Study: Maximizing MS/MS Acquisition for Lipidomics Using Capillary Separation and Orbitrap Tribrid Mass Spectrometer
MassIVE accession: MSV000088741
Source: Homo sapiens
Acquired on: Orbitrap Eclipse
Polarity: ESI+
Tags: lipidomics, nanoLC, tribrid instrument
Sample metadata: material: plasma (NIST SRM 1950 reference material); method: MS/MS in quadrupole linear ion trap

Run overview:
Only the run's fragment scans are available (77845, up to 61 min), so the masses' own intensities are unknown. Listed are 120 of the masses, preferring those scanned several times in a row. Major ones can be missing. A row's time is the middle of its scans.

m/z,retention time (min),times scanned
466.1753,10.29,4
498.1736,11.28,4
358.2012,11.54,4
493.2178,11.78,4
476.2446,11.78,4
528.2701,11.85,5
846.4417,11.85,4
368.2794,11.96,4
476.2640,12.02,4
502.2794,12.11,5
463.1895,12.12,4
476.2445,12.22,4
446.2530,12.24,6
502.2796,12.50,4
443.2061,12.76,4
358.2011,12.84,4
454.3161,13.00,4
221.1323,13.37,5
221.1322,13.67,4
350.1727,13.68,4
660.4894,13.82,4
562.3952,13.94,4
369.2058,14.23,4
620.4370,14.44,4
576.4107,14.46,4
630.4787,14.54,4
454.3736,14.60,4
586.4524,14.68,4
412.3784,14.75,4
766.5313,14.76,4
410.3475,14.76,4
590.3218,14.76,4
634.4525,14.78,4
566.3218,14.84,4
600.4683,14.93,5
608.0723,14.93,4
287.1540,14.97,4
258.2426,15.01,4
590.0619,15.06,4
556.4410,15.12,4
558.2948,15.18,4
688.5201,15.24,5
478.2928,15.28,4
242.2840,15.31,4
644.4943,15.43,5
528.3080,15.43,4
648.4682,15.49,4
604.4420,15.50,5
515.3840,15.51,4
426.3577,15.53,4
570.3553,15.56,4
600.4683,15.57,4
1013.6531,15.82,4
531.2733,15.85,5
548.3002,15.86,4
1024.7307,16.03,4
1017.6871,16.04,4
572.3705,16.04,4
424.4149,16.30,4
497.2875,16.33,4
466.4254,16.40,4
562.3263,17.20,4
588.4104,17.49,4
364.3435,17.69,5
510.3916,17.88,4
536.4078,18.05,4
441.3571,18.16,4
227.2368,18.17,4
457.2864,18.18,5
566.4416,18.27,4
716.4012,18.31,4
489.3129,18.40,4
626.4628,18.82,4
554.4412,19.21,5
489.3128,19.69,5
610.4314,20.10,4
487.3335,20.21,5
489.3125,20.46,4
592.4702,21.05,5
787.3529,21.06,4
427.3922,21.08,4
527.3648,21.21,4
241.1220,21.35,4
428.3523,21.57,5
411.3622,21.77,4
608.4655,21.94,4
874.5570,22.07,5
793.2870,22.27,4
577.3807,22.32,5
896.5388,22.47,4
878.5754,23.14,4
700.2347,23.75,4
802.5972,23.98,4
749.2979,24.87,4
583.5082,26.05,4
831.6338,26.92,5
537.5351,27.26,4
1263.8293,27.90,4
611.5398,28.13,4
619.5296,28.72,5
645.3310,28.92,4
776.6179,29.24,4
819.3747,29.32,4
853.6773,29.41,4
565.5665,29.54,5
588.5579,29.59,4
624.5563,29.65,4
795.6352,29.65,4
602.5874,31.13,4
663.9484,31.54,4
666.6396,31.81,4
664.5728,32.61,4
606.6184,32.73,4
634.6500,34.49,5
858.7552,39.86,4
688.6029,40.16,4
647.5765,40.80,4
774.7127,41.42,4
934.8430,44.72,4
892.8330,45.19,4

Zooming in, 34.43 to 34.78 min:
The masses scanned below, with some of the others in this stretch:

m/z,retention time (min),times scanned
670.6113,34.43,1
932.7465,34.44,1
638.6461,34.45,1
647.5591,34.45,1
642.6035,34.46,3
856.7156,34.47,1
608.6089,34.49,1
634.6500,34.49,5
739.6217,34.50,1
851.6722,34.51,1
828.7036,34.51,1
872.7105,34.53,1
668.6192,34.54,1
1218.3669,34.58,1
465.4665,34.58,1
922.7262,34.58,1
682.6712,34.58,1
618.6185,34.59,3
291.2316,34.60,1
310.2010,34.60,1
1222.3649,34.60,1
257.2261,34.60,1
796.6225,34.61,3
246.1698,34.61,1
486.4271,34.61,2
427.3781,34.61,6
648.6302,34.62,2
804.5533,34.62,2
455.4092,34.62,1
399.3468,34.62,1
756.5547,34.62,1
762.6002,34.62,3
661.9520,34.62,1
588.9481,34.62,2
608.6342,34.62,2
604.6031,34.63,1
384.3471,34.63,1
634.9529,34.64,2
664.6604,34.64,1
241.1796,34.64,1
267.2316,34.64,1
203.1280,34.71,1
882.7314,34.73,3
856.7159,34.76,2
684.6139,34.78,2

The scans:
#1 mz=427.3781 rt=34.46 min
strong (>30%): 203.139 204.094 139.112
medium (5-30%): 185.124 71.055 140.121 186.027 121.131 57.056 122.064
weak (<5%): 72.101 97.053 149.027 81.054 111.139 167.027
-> Tentative composition C26H51O4+. Much of the strong signal is not assigned to this ion.

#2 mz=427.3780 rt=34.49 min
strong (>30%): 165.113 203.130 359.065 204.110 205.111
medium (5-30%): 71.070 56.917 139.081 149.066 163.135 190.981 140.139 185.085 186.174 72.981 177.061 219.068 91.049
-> The ion is C26H51O4+. A better scan would help confirm this. Much of the strong signal is not assigned to this ion.

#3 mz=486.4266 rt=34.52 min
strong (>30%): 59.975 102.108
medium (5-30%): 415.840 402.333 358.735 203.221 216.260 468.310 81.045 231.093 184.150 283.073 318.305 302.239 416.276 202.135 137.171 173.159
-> Unassigned.

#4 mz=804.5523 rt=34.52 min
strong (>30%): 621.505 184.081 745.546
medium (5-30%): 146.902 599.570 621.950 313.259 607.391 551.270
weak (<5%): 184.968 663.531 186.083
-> The ion is C44H80NNaO8P+. A better scan would help confirm this.

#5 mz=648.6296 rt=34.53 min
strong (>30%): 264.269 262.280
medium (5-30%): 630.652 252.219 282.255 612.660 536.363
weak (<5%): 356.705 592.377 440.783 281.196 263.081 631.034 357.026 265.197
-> Tentative composition C42H82NO3+.

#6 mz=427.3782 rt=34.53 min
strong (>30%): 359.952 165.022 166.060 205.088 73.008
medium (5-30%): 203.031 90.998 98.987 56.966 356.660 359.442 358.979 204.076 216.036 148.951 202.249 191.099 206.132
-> The ion is C26H51O4+. A better scan would help confirm this. Much of the strong signal is not assigned to this ion.

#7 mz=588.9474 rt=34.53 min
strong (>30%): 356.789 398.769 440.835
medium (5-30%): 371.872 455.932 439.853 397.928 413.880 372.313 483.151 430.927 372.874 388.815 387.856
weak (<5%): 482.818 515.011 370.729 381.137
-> Reads as inorganic or metal-containing ion. Estimated probability 0.65.

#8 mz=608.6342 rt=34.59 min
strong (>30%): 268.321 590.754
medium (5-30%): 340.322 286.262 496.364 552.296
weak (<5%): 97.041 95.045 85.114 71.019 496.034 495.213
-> Tentative composition C40H82NO2+. Much of the strong signal is not assigned to this ion.

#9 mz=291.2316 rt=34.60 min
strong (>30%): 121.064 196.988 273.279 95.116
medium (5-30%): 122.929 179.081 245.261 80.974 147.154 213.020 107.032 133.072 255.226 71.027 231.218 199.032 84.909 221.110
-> Tentative composition C19H31O2+. Much of the strong signal is not assigned to this ion.

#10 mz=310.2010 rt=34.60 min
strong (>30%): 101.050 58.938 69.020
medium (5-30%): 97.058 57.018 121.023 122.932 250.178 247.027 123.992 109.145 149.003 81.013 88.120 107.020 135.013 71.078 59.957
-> Tentative composition C17H28NO4+. A better scan would help confirm this. Much of the strong signal is not assigned to this ion.

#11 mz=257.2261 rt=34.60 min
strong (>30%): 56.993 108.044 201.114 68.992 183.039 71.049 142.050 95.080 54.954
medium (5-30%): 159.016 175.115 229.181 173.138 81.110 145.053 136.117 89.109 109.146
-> No confident match or formula.

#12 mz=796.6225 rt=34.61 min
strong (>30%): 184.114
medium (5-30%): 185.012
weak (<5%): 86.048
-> Tentative composition C46H87NO7P+. Much of the strong signal is not assigned to this ion.

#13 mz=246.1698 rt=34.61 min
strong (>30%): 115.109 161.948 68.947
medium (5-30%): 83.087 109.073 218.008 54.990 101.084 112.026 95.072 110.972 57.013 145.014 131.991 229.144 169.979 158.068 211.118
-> Tentative composition C12H24NO4+. Much of the strong signal is not assigned to this ion.

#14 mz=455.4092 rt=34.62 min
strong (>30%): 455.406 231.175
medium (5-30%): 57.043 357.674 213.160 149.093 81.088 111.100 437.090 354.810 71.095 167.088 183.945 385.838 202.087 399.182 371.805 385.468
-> Tentative composition C28H55O4+. A better scan would help confirm this. Much of the strong signal is not assigned to this ion.

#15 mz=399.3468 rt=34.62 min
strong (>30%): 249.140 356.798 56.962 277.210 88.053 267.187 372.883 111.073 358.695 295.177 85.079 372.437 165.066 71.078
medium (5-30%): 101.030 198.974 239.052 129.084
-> Tentative composition C24H47O4+. Much of the strong signal is not assigned to this ion.

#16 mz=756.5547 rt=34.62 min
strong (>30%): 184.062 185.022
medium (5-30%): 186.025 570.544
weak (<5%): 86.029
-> Tentative composition C42H79NO8P+. A better scan would help confirm this.

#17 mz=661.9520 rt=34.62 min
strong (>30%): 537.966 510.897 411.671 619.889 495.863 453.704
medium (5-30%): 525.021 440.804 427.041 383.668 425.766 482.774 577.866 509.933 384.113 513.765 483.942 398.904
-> Reads as inorganic or metal-containing ion. Estimated probability 0.65.

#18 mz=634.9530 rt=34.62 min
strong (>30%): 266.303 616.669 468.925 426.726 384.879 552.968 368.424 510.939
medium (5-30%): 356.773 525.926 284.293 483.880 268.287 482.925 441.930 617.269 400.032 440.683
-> Reads as inorganic or metal-containing ion. Estimated probability 0.65.

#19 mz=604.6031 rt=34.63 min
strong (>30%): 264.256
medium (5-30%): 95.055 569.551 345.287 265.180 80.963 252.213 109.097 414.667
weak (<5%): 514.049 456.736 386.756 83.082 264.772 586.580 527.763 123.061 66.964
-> Tentative composition C40H78NO2+. A better scan would help confirm this. Much of the strong signal is not assigned to this ion.

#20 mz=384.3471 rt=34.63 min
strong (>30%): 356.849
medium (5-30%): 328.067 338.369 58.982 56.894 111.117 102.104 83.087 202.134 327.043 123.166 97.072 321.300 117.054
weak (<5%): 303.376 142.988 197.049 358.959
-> Tentative composition C23H46NO3+. Much of the strong signal is not assigned to this ion.

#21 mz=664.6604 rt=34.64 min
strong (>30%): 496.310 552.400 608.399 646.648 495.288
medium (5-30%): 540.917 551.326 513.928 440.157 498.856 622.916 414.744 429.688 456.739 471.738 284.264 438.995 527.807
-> Tentative composition C43H86NO3+. Much of the strong signal is not assigned to this ion.

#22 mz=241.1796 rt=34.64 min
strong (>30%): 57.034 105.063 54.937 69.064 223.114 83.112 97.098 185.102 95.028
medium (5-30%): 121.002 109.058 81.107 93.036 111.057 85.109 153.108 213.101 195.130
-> Tentative composition C14H25O3+. Much of the strong signal is not assigned to this ion.

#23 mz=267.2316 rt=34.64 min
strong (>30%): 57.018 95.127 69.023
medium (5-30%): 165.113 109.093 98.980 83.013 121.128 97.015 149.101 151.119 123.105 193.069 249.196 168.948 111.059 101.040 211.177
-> Unknown.

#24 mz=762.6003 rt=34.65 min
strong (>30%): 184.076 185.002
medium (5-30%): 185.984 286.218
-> Lipid PC 34:0 (C42H84NO8P, [M+H]+); chains and positions are not fixed. Estimated probability 0.99.
Peaks: 184.076: C12H10NO+

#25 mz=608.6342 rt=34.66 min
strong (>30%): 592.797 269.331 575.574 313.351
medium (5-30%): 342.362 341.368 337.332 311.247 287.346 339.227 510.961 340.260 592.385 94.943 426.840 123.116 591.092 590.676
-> Tentative composition C40H82NO2+. Much of the strong signal is not assigned to this ion.

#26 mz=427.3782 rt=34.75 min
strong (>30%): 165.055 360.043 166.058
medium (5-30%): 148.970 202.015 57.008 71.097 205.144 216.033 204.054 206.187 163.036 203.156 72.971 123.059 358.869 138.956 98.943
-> Tentative composition C26H51O4+. Much of the strong signal is not assigned to this ion.

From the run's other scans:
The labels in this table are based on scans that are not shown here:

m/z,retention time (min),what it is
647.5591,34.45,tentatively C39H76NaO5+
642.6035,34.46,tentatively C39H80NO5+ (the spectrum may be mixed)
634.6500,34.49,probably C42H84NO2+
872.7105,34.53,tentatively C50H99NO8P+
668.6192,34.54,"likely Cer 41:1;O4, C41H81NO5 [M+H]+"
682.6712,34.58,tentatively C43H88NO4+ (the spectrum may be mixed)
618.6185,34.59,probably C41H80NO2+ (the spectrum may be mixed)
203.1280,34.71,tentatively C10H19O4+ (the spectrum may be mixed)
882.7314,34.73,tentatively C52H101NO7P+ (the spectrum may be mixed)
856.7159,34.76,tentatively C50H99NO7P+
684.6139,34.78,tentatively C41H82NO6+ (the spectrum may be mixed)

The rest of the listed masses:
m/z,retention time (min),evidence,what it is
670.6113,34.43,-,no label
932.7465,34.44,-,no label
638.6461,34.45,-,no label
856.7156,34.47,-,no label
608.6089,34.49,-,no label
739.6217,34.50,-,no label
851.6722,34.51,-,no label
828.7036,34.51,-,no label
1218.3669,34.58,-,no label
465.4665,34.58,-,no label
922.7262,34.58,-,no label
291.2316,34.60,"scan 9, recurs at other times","tentatively C19H31O2+ (the spectrum may be mixed) (perhaps background, or a peak's tail)"
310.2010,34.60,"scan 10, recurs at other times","tentatively C17H28NO4+ (the spectrum may be mixed) (perhaps background, or a peak's tail)"
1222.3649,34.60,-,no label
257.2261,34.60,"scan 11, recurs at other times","no label (perhaps background, or a peak's tail)"
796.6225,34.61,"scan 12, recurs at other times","tentatively C46H87NO7P+ (the spectrum may be mixed) (perhaps background, or a peak's tail)"
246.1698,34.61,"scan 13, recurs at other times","tentatively C12H24NO4+ (the spectrum may be mixed) (perhaps background, or a peak's tail)"
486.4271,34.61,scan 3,no label
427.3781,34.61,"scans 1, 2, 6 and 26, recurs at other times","tentatively C26H51O4+ (the spectrum may be mixed) (perhaps background, or a peak's tail)"
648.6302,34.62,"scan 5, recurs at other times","tentatively C42H82NO3+ (perhaps background, or a peak's tail)"
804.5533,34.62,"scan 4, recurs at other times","probably C44H80NNaO8P+ (perhaps background, or a peak's tail)"
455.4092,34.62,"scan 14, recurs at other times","tentatively C28H55O4+ (the spectrum may be mixed) (perhaps background, or a peak's tail)"
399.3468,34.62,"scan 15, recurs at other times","tentatively C24H47O4+ (the spectrum may be mixed) (perhaps background, or a peak's tail)"
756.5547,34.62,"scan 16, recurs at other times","tentatively C42H79NO8P+ (perhaps background, or a peak's tail)"
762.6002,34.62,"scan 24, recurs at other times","PC 34:0, C42H84NO8P [M+H]+ (perhaps background, or a peak's tail)"
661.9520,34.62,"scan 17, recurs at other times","probably an inorganic or metal-containing ion (perhaps background, or a peak's tail)"
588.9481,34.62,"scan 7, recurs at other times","probably an inorganic or metal-containing ion (perhaps background, or a peak's tail)"
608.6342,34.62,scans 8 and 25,tentatively C40H82NO2+ (the spectrum may be mixed)
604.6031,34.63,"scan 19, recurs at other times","tentatively C40H78NO2+ (the spectrum may be mixed) (perhaps background, or a peak's tail)"
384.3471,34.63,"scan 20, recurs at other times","tentatively C23H46NO3+ (the spectrum may be mixed) (perhaps background, or a peak's tail)"
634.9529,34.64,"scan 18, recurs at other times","probably an inorganic or metal-containing ion (perhaps background, or a peak's tail)"
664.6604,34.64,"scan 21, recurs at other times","tentatively C43H86NO3+ (the spectrum may be mixed) (perhaps background, or a peak's tail)"
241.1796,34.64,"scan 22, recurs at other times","tentatively C14H25O3+ (the spectrum may be mixed) (perhaps background, or a peak's tail)"
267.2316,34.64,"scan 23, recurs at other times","no label (perhaps background, or a peak's tail)"